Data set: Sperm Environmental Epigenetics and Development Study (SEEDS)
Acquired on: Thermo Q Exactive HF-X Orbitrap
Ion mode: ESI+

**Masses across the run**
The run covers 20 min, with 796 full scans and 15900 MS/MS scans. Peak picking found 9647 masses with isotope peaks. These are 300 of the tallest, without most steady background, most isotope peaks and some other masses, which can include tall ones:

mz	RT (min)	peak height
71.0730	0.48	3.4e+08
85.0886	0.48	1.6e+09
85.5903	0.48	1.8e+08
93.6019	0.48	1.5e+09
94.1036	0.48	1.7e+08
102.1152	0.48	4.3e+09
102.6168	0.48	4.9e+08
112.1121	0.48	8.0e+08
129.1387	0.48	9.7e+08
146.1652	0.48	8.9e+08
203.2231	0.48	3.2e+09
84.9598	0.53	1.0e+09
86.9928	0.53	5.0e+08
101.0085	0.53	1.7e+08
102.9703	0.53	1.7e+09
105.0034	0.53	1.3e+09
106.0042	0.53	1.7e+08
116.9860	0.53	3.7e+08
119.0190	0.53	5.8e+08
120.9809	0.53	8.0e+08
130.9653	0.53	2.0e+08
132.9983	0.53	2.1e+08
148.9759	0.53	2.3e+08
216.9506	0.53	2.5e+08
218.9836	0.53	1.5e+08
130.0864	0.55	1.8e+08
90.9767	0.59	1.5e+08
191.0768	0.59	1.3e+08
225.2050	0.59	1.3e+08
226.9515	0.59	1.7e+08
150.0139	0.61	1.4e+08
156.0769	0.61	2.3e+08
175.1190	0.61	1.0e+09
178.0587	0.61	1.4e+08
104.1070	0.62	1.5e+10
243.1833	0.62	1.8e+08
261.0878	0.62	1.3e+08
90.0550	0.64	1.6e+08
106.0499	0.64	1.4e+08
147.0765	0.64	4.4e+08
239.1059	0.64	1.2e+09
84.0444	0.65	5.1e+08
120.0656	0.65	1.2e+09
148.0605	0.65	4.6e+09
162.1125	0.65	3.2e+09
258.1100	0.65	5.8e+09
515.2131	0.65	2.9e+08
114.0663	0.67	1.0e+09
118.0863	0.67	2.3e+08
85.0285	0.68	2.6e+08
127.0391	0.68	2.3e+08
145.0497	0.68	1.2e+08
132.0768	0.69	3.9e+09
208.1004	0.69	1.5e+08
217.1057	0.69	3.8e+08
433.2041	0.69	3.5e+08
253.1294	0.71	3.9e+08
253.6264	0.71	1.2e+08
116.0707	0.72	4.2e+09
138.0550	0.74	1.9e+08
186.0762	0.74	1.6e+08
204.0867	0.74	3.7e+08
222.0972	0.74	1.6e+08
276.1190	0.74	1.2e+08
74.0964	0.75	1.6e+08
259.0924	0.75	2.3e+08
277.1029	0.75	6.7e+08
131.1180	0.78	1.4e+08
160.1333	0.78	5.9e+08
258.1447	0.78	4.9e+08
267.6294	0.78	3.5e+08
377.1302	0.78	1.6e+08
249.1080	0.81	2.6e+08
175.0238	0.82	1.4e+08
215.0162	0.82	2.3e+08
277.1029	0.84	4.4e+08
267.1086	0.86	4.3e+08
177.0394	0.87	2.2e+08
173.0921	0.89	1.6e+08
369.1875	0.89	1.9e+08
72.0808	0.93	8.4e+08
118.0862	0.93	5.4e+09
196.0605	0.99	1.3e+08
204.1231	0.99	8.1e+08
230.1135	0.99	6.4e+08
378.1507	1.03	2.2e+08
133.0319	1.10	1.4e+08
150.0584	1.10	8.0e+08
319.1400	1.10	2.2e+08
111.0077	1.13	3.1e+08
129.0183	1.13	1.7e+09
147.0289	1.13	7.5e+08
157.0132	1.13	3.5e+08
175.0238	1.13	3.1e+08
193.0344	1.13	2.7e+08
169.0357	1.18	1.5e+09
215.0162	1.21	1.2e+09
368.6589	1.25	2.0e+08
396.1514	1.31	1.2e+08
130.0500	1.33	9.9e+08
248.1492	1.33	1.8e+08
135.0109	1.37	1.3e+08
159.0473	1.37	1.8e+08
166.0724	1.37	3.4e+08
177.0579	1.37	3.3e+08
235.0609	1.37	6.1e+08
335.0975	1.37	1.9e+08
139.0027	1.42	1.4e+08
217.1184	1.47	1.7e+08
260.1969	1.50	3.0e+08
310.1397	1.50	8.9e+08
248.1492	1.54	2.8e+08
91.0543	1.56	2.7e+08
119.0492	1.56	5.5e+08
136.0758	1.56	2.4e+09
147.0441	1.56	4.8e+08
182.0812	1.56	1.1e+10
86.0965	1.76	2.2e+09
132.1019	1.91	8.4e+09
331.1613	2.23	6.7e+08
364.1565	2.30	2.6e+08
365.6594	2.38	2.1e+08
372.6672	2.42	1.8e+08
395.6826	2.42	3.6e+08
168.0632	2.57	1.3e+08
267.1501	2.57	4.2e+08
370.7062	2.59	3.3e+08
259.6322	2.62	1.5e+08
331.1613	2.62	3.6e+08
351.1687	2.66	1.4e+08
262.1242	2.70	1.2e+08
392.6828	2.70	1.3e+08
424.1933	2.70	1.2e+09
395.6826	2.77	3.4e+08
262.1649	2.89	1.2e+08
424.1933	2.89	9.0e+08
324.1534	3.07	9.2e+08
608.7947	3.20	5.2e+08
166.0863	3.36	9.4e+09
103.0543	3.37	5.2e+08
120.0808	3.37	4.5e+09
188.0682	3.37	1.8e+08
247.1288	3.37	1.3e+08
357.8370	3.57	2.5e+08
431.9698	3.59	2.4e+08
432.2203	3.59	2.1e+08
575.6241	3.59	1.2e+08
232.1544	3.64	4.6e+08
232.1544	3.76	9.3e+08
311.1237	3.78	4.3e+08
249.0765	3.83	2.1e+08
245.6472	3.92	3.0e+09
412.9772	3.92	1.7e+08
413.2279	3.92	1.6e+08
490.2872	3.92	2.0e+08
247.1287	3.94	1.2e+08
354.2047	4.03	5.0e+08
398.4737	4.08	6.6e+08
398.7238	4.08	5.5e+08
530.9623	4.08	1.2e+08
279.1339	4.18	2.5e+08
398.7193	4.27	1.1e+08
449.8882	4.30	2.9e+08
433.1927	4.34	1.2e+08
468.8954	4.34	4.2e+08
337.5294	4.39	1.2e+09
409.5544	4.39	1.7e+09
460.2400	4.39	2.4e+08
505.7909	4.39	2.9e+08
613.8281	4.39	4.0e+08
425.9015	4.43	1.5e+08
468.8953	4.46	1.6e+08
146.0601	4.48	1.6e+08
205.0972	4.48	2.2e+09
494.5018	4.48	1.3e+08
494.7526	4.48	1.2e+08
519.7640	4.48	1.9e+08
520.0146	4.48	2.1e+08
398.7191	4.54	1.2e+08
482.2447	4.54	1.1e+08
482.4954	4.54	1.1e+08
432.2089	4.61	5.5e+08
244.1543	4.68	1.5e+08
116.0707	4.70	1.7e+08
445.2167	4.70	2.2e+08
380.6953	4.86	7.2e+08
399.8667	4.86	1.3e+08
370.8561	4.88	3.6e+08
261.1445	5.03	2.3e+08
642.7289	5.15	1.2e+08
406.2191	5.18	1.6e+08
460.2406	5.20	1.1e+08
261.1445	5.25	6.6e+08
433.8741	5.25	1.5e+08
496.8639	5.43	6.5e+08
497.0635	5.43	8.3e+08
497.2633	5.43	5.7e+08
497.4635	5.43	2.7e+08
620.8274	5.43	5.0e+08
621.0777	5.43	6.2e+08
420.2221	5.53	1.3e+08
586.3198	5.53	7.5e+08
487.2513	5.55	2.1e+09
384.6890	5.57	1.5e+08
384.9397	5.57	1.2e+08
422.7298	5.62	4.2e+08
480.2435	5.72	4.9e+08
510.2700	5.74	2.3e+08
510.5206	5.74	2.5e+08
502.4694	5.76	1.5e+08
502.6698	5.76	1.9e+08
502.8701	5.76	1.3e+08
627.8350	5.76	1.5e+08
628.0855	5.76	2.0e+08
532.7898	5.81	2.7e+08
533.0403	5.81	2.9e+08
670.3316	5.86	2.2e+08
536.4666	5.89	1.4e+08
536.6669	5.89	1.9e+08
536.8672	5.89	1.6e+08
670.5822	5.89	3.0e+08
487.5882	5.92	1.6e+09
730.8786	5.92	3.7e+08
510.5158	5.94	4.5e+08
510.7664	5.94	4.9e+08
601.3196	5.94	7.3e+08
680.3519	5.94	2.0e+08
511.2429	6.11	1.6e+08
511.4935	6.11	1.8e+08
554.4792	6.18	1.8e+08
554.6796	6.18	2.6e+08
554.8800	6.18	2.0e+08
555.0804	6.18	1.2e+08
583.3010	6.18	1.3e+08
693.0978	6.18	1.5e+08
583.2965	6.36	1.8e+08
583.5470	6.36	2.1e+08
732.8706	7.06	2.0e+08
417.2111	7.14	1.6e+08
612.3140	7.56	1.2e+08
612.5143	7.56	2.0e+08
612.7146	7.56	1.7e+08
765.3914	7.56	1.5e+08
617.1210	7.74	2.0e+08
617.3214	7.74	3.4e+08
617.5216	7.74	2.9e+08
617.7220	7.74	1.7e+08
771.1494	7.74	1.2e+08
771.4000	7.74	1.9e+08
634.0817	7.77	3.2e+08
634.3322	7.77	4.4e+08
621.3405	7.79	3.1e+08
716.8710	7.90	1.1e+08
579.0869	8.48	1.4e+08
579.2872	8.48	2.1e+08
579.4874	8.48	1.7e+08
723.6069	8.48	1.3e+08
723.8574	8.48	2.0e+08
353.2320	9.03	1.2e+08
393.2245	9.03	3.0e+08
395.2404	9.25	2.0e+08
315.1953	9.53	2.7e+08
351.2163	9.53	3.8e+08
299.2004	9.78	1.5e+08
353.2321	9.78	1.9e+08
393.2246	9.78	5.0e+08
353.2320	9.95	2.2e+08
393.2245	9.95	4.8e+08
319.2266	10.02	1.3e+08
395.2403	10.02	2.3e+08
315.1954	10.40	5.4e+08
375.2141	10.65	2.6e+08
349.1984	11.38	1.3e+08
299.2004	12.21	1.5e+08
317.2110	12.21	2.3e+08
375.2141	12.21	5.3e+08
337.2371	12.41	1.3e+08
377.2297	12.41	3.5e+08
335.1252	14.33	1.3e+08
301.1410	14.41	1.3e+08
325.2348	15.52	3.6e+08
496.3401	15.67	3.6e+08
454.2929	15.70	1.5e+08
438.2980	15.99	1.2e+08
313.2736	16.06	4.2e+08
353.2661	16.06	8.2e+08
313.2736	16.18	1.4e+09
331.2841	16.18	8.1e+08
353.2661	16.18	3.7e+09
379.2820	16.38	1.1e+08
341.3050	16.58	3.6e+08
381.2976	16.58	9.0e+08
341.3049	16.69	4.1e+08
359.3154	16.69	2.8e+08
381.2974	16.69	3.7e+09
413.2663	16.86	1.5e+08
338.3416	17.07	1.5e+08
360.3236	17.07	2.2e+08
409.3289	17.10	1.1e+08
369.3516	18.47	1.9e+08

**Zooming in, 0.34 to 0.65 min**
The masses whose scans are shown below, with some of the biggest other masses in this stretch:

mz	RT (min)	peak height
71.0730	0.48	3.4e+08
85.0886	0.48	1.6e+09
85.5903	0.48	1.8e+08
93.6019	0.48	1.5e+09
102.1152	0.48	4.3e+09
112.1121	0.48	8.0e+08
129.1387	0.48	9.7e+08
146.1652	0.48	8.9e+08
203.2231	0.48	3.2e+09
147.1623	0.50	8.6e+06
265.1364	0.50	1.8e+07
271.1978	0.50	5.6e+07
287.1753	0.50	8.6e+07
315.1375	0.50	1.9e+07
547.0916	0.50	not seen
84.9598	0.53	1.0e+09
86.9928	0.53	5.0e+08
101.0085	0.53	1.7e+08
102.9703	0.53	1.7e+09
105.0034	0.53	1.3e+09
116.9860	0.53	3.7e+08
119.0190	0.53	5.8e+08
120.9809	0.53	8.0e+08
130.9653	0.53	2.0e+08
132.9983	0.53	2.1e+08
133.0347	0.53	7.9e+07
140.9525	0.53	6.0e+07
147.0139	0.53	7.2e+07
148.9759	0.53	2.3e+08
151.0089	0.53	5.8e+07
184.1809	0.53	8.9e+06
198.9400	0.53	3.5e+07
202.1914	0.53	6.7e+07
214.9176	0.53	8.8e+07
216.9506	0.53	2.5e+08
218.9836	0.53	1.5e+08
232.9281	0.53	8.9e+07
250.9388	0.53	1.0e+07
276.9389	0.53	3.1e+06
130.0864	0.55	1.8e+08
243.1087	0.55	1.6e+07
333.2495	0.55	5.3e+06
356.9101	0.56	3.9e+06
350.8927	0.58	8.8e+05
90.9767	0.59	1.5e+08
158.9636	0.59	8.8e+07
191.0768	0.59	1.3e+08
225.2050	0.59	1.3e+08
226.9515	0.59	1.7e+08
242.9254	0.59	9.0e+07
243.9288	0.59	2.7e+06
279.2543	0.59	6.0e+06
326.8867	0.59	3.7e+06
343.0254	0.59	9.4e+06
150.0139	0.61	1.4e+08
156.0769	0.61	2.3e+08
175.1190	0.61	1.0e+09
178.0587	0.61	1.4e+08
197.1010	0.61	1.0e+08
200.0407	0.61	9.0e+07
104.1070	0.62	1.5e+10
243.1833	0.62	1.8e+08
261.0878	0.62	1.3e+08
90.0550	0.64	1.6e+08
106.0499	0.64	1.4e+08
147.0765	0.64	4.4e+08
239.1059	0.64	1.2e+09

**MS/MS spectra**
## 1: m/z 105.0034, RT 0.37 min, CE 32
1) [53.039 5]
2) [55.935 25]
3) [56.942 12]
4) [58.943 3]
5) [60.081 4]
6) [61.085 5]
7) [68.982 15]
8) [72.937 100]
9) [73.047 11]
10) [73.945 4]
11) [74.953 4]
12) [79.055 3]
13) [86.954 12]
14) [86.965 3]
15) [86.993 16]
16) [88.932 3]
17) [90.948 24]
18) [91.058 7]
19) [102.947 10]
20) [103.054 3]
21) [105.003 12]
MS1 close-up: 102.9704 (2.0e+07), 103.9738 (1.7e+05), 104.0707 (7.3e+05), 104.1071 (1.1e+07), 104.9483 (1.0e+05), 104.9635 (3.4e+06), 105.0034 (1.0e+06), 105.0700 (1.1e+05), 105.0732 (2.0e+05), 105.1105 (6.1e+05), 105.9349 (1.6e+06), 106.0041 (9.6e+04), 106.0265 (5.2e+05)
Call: Likely inorganic or metal-containing ion. The spectrum may be mixed.

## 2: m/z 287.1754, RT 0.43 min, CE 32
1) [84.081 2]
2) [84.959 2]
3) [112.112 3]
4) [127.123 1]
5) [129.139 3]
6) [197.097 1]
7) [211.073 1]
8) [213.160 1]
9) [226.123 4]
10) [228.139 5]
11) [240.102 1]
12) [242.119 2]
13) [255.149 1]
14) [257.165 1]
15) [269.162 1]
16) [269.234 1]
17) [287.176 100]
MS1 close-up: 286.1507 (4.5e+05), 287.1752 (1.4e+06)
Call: Best ion formula, uncertain: C17H23N2O2+.
Peak formulas, by exact mass:
84.081 = C5H10N+
112.112 = C7H14N+
127.123 = C7H15N2+
129.139 = C7H17N2+
197.097 = C14H13O+ (C3H10N2O lost)
226.123 = C15H16NO+ (C2H7NO lost)
228.139 = C15H18NO+ (C2H5NO lost)
255.149 = C16H19N2O+ (CH4O lost)
257.165 = C16H21N2O+ (CH2O lost)
287.176 = precursor

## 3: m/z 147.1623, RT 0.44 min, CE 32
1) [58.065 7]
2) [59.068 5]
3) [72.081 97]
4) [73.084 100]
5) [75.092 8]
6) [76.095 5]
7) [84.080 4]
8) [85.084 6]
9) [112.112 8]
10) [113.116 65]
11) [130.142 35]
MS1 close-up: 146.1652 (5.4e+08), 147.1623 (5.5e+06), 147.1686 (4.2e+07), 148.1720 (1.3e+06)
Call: Small ions: 72.081 C4H10N+, 58.065 C3H8N+. The spectrum may be mixed.

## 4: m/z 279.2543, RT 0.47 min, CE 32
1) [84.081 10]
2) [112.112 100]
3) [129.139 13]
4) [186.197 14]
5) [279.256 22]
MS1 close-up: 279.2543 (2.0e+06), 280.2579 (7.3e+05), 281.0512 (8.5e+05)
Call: Ion formula C16H31N4+; adduct and structure open.
Chance of each structure for C16H30N4 [M+H]+:
N-(3-aminopropyl)-N'-(3-anilinopropyl)butane-1,4-diamine, NCCCNCCCCNCCCNc1ccccc1: 0.19
none of these: 0.81
Peak formulas, by exact mass:
84.081 = C5H10N+
112.112 = C7H14N+
129.139 = C7H17N2+
186.197 = C10H24N3+ (C6H7N lost)
279.256 = precursor

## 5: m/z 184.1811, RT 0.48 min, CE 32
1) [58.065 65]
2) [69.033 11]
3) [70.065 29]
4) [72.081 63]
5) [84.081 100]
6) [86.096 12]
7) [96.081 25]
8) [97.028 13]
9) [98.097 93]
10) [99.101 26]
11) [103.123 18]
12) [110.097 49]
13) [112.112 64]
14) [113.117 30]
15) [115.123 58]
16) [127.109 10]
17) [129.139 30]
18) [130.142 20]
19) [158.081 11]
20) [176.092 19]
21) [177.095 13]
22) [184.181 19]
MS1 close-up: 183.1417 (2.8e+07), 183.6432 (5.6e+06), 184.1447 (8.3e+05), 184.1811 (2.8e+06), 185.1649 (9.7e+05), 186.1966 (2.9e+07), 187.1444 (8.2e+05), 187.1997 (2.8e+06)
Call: Ion formula C10H22N3+; adduct and structure open.
Peak formulas, by exact mass:
58.065 = C3H8N+
70.065 = C4H8N+
72.081 = C4H10N+
84.081 = C5H10N+
86.096 = C5H12N+ (C5H10N2 lost)
96.081 = C6H10N+ (C4H12N2 lost)
98.097 = C6H12N+ (C4H10N2 lost)
103.123 = C5H15N2+ (C5H7N lost)
110.097 = C7H12N+ (C3H10N2 lost)
112.112 = C7H14N+ (C3H8N2 lost)
115.123 = C6H15N2+ (C4H7N lost)
129.139 = C7H17N2+ (C3H5N lost)
184.181 = precursor

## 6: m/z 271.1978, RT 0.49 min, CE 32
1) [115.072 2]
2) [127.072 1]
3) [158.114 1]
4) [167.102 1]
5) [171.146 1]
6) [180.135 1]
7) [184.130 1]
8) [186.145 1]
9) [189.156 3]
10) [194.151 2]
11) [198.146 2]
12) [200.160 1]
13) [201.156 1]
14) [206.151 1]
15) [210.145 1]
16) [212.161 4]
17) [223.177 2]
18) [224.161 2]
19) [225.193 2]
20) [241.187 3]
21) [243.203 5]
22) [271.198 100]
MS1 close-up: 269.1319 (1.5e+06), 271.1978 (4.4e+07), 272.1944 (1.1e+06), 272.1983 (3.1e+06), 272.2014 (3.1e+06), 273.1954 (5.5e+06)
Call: Neutral losses: CO to 243.203, CH2O to 241.187, CH2O2 to 225.193, C3H9NO2 to 180.135.

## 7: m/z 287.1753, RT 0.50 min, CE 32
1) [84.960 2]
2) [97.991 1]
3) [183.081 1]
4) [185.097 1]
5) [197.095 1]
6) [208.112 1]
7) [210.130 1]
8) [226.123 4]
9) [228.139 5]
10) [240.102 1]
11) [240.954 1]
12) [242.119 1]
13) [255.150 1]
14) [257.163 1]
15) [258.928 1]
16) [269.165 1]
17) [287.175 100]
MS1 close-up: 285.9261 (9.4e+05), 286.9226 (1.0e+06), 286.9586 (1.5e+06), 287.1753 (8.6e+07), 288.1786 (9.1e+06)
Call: Best ion formula, uncertain: C17H23N2O2+. This scan alone may not settle the call.
Peak formulas, by exact mass:
183.081 = C13H11O+
185.097 = C13H13O+
197.095 = C14H13O+ (C3H10N2O lost)
208.112 = C15H14N+
226.123 = C15H16NO+ (C2H7NO lost)
228.139 = C15H18NO+ (C2H5NO lost)
255.150 = C16H19N2O+ (CH4O lost)
269.165 = C17H21N2O+ (H2O lost)
287.175 = precursor

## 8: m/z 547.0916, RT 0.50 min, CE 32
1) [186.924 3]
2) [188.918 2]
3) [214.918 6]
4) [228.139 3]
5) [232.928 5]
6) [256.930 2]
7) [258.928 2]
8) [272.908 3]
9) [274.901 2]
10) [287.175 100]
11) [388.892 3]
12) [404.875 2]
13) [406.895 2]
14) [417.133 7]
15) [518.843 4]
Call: Likely inorganic or metal-containing ion.

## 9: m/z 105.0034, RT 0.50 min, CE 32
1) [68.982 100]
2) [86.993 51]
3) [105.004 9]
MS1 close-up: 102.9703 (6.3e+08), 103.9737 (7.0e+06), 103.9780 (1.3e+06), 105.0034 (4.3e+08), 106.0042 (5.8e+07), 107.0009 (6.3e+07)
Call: Neutral losses: H2O to 86.993, 2 H2O to 68.982.

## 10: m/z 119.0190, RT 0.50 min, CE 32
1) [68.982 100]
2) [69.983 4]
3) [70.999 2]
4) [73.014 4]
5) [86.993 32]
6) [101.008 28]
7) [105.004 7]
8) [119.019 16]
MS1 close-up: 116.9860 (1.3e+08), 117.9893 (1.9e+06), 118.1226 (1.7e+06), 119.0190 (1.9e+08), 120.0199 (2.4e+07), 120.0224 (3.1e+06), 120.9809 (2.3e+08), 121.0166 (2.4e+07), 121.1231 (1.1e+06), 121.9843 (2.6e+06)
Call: Likely magnesium adduct ion: MgC2H7O4+.

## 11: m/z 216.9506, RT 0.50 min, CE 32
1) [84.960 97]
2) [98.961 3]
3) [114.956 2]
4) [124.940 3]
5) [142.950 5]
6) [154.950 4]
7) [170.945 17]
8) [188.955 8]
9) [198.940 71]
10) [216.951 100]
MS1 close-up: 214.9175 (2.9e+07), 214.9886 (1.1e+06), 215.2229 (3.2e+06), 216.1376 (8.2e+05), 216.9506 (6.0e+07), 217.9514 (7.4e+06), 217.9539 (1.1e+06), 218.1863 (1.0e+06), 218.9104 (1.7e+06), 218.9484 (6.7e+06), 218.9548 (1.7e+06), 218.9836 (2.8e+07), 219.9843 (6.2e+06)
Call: Likely inorganic or metal-containing ion.

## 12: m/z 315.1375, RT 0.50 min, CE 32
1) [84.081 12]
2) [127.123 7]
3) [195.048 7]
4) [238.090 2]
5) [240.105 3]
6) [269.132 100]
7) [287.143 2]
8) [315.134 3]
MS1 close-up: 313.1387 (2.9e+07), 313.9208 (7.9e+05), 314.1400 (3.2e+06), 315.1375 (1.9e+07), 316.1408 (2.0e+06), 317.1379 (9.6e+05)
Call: Best ion formula, uncertain: C14H23N2O4S+.
Peak formulas, by exact mass:
84.081 = C5H10N+
127.123 = C7H15N2+
195.048 = C10H11O2S+
269.132 = C13H21N2O2S+ (CH2O2 lost)
315.134 = precursor

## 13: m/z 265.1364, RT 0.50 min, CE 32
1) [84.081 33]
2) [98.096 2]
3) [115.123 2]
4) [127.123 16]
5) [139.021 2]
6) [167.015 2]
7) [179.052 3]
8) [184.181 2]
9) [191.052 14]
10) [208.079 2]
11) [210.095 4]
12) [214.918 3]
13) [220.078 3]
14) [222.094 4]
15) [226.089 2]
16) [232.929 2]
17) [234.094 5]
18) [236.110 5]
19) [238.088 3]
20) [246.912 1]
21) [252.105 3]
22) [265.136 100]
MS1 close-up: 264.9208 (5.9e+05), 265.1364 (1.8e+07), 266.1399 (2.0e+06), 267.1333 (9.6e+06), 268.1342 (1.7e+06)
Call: Neutral losses: CH5N to 234.094. Small ions: 127.123 C7H15N2+, 115.123 C6H15N2+, 98.096 C6H12N+, 84.081 C5H10N+. Often a marker: 84.081 (lysine or pipecolate immonium); isomers are possible. Formula candidates: C14H21N2OS+, score 0.30.

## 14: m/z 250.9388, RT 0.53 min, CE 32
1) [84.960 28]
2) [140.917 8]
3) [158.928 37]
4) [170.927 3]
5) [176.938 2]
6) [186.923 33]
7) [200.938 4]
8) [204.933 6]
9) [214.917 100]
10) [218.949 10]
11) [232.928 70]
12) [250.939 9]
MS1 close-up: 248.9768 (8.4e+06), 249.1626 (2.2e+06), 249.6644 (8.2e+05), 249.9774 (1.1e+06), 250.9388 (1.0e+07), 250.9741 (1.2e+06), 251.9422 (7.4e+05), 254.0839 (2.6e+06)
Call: Likely inorganic or metal-containing ion.

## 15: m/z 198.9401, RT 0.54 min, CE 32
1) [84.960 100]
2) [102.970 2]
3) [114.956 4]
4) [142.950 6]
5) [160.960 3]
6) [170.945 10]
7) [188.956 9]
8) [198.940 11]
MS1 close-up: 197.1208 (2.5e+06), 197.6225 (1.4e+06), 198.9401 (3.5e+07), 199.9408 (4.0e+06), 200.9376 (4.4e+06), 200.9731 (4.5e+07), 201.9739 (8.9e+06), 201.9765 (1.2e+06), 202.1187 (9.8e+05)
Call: Likely inorganic or metal-containing ion.

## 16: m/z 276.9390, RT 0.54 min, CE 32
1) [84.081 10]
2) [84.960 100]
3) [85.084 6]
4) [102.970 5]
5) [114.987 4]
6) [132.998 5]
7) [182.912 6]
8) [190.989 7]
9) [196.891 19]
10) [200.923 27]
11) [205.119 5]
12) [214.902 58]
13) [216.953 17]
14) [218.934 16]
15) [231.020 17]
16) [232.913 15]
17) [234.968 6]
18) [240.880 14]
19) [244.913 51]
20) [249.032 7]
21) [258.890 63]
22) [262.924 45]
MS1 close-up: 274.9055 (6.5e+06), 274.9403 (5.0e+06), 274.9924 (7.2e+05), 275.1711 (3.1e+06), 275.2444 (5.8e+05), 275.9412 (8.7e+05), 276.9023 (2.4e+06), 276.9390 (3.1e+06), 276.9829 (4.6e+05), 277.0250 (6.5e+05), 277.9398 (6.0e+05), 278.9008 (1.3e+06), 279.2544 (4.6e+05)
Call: Likely inorganic or metal-containing ion. The spectrum may be mixed.

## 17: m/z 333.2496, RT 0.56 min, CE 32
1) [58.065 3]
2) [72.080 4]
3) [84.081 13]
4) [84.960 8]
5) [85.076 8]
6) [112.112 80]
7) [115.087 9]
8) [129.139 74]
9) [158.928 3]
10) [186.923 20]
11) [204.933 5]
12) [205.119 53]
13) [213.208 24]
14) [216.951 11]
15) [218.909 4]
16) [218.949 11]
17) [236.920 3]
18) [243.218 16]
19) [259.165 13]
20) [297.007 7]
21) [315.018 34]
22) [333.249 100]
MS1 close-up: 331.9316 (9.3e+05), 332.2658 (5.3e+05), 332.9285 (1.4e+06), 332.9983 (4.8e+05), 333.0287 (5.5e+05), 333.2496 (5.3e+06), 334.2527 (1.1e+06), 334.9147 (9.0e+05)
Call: Formula candidates: C15H33N4O4+, score 0.78. Top candidate: [M+H]+ of C15H32N4O4. If C15H33N4O4+: assigned ions: 259.165 C12H23N2O4+, 243.218 C12H27N4O+, 213.208 C11H25N4+, 205.119 C8H17N2O4+, 129.139 C7H17N2+, 115.087 C5H11N2O+, 112.112 C7H14N+, 85.076 C4H9N2+, 84.081 C5H10N+, 72.080 C4H10N+.

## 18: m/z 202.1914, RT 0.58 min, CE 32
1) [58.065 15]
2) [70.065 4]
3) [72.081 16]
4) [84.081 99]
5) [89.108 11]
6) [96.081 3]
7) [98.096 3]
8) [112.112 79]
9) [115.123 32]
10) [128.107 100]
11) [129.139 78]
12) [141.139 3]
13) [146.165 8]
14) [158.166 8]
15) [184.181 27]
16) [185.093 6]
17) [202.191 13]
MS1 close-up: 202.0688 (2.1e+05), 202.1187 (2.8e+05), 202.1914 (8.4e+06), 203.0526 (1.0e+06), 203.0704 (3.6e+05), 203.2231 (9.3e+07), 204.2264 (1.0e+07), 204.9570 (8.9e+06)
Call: [M+H]+ of C10H23N3O; best candidate, uncertain: 3-[4-(3-aminopropylamino)butylamino]propanal, NCCCNCCCCNCCC=O.
Chance of each structure for C10H23N3O [M+H]+:
3-[4-(3-aminopropylamino)butylamino]propanal, NCCCNCCCCNCCC=O: 0.64
none of these: 0.36
Peak formulas, by exact mass:
58.065 = C3H8N+
72.081 = C4H10N+
84.081 = C5H10N+
89.108 = C4H13N2+
112.112 = C7H14N+ (C3H10N2O lost)
115.123 = C6H15N2+ (C4H9NO lost)
128.107 = C7H14NO+ (C3H10N2 lost)
129.139 = C7H17N2+ (C3H7NO lost)
146.165 = C7H20N3+ (C3H4O lost)
158.166 = C8H20N3+ (C2H4O lost)
184.181 = C10H22N3+ (H2O lost)
202.191 = precursor

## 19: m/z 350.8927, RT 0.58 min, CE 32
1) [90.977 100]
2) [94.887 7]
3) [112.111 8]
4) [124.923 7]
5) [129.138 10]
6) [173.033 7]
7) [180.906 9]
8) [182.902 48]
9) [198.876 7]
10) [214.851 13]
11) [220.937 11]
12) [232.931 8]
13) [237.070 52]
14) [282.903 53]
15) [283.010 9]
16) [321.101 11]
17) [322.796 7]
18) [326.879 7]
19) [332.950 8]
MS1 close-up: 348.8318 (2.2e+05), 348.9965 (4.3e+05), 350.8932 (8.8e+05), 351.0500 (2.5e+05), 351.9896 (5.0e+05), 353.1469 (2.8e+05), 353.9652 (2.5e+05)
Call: Likely inorganic or metal-containing ion.

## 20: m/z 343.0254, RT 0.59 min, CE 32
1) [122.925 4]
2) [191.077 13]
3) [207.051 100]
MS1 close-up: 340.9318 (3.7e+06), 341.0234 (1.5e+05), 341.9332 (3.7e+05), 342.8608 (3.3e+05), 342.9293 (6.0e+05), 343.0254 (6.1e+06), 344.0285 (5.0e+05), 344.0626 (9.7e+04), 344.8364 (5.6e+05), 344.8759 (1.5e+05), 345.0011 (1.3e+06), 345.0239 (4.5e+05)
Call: Ion C11H15BrF3N2O2+; neutral C11H14BrF3N2O2, RDBE 4; structure open.
Peak formulas, by exact mass:
122.925 = C2HBrF+
207.051 = C8H8F3NO2+•

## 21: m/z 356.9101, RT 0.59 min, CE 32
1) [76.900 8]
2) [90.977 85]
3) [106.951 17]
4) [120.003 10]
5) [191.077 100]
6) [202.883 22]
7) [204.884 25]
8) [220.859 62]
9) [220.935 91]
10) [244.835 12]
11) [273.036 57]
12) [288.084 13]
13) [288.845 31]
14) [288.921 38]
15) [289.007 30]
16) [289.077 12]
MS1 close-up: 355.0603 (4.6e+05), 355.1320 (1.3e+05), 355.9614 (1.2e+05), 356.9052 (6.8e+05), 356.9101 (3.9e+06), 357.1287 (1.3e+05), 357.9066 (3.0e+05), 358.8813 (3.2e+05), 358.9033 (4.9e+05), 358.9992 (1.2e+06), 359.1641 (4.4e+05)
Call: Likely inorganic or metal-containing ion.

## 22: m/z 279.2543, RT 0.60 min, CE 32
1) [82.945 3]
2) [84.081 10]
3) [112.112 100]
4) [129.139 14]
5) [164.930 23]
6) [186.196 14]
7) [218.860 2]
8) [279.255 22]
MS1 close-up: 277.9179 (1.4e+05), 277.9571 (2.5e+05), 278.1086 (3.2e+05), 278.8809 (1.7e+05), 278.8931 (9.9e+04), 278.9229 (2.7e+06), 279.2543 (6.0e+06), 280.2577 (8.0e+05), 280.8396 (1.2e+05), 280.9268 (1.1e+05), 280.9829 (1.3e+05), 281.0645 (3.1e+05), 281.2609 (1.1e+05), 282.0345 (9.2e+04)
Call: Ion formula C16H31N4+; adduct and structure open.
Chance of each structure for C16H30N4 [M+H]+:
N-(3-aminopropyl)-N'-(3-anilinopropyl)butane-1,4-diamine, NCCCNCCCCNCCCNc1ccccc1: 0.19
none of these: 0.81
Peak formulas, by exact mass:
84.081 = C5H10N+
112.112 = C7H14N+
129.139 = C7H17N2+
186.196 = C10H24N3+ (C6H7N lost)
279.255 = precursor

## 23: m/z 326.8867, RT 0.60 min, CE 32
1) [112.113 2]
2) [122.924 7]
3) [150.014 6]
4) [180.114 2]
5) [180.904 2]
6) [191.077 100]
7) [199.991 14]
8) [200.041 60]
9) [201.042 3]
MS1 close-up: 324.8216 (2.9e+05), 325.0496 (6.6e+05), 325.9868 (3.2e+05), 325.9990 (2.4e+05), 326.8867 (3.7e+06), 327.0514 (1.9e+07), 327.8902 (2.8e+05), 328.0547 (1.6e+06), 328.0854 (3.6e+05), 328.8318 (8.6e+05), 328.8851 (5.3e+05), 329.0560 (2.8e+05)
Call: Likely inorganic or metal-containing ion. This scan alone may not settle the call. The spectrum may be mixed.

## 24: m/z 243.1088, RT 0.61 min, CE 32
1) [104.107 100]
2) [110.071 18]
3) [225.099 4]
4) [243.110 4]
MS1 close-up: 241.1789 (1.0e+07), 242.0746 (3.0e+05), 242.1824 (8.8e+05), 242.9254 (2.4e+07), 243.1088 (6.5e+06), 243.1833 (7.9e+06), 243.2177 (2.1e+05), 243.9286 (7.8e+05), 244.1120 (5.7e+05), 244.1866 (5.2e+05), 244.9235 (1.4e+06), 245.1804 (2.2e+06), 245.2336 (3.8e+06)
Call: Best ion formula, uncertain: C9H15N4O4+. The spectrum may be mixed.

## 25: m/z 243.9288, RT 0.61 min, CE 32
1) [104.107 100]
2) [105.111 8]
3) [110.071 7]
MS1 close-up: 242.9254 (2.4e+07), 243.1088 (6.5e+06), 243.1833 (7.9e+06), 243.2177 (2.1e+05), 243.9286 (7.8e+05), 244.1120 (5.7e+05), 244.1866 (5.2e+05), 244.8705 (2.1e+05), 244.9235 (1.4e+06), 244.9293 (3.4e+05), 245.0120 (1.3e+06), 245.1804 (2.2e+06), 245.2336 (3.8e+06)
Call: Likely inorganic or metal-containing ion. This scan alone may not settle the call. The spectrum may be mixed.

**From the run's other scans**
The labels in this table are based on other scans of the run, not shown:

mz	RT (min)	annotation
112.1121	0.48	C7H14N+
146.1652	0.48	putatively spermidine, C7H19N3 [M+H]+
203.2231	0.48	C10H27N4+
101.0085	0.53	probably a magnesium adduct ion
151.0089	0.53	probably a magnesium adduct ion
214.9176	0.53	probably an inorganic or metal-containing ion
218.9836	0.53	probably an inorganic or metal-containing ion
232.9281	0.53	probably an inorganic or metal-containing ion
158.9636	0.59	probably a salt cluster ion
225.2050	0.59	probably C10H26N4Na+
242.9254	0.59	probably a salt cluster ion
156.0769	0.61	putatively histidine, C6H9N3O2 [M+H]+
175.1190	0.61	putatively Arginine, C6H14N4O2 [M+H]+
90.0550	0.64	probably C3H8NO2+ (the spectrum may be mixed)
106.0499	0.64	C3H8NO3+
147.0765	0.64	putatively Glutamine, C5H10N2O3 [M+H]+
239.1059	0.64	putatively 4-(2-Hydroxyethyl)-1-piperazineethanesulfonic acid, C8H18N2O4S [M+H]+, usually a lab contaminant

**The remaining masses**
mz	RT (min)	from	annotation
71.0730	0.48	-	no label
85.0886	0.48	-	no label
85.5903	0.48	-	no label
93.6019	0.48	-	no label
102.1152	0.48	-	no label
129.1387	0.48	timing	probably [M+H-NH3]+ of the molecule that gives 146.1652 (putatively spermidine)
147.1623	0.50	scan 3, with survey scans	probably an isotope peak of 146.1652
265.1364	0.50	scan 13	no label
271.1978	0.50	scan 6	no label
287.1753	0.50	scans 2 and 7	tentatively C17H23N2O2+
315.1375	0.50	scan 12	tentatively C14H23N2O4S+
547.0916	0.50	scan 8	probably an inorganic or metal-containing ion (not in the survey scan, so doubtful)
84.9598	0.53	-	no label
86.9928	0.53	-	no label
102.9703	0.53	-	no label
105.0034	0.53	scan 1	probably an inorganic or metal-containing ion
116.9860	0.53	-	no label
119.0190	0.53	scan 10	probably a magnesium adduct ion
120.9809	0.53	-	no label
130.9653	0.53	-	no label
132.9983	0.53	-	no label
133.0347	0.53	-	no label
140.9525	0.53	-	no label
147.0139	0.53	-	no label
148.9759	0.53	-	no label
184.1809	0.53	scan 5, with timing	probably [M+H-H2O]+ of the molecule that gives 202.1914 (tentatively 3-[4-(3-aminopropylamino)butylamino]propanal)
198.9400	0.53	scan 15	probably an inorganic or metal-containing ion
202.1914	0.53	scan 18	tentatively 3-[4-(3-aminopropylamino)butylamino]propanal, C10H23N3O [M+H]+
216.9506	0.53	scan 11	probably an inorganic or metal-containing ion
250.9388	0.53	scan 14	probably an inorganic or metal-containing ion
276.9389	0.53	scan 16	probably an inorganic or metal-containing ion
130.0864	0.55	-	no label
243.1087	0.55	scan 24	tentatively C9H15N4O4+ (the spectrum may be mixed)
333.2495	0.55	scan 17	no label
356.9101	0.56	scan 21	probably an inorganic or metal-containing ion
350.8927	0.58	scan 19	probably an inorganic or metal-containing ion
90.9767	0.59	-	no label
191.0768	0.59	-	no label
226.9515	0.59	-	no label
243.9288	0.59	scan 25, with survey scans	probably an isotope peak of 242.9254
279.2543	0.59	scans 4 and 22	C16H31N4+
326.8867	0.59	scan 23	probably an inorganic or metal-containing ion
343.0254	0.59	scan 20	C11H15BrF3N2O2+
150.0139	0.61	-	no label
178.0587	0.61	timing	probably [M+Na]+ of the molecule that gives 156.0769 (putatively histidine)
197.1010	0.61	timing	probably [M+Na]+ of the molecule that gives 175.1190 (putatively Arginine)
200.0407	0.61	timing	probably [M+2Na-H]+ of the molecule that gives 156.0769 (putatively histidine)
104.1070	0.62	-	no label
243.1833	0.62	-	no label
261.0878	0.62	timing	probably [M+Na]+ of the molecule that gives 239.1059 (C8H18N2O4S), usually a lab contaminant

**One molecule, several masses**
- At 0.48 min, 2 masses probably come from one molecule, putatively spermidine (C7H19N3): 146.1652 [M+H]+ and 129.1387 [M+H-NH3]+.
- At 0.53 min, 2 masses probably come from one molecule, tentatively 3-[4-(3-aminopropylamino)butylamino]propanal (C10H23N3O): 202.1914 [M+H]+ and 184.1809 [M+H-H2O]+.
- At 0.61 min, 2 masses probably come from one molecule, putatively Arginine (C6H14N4O2): 175.1190 [M+H]+ and 197.1010 [M+Na]+.
- At 0.61 min, 3 masses probably come from one molecule, putatively histidine (C6H9N3O2): 156.0769 [M+H]+, 178.0587 [M+Na]+ and 200.0407 [M+2Na-H]+.
- At 0.64 min, 2 masses probably come from one molecule, putatively 4-(2-Hydroxyethyl)-1-piperazineethanesulfonic acid (C8H18N2O4S), usually a lab contaminant: 239.1059 [M+H]+ and 261.0878 [M+Na]+.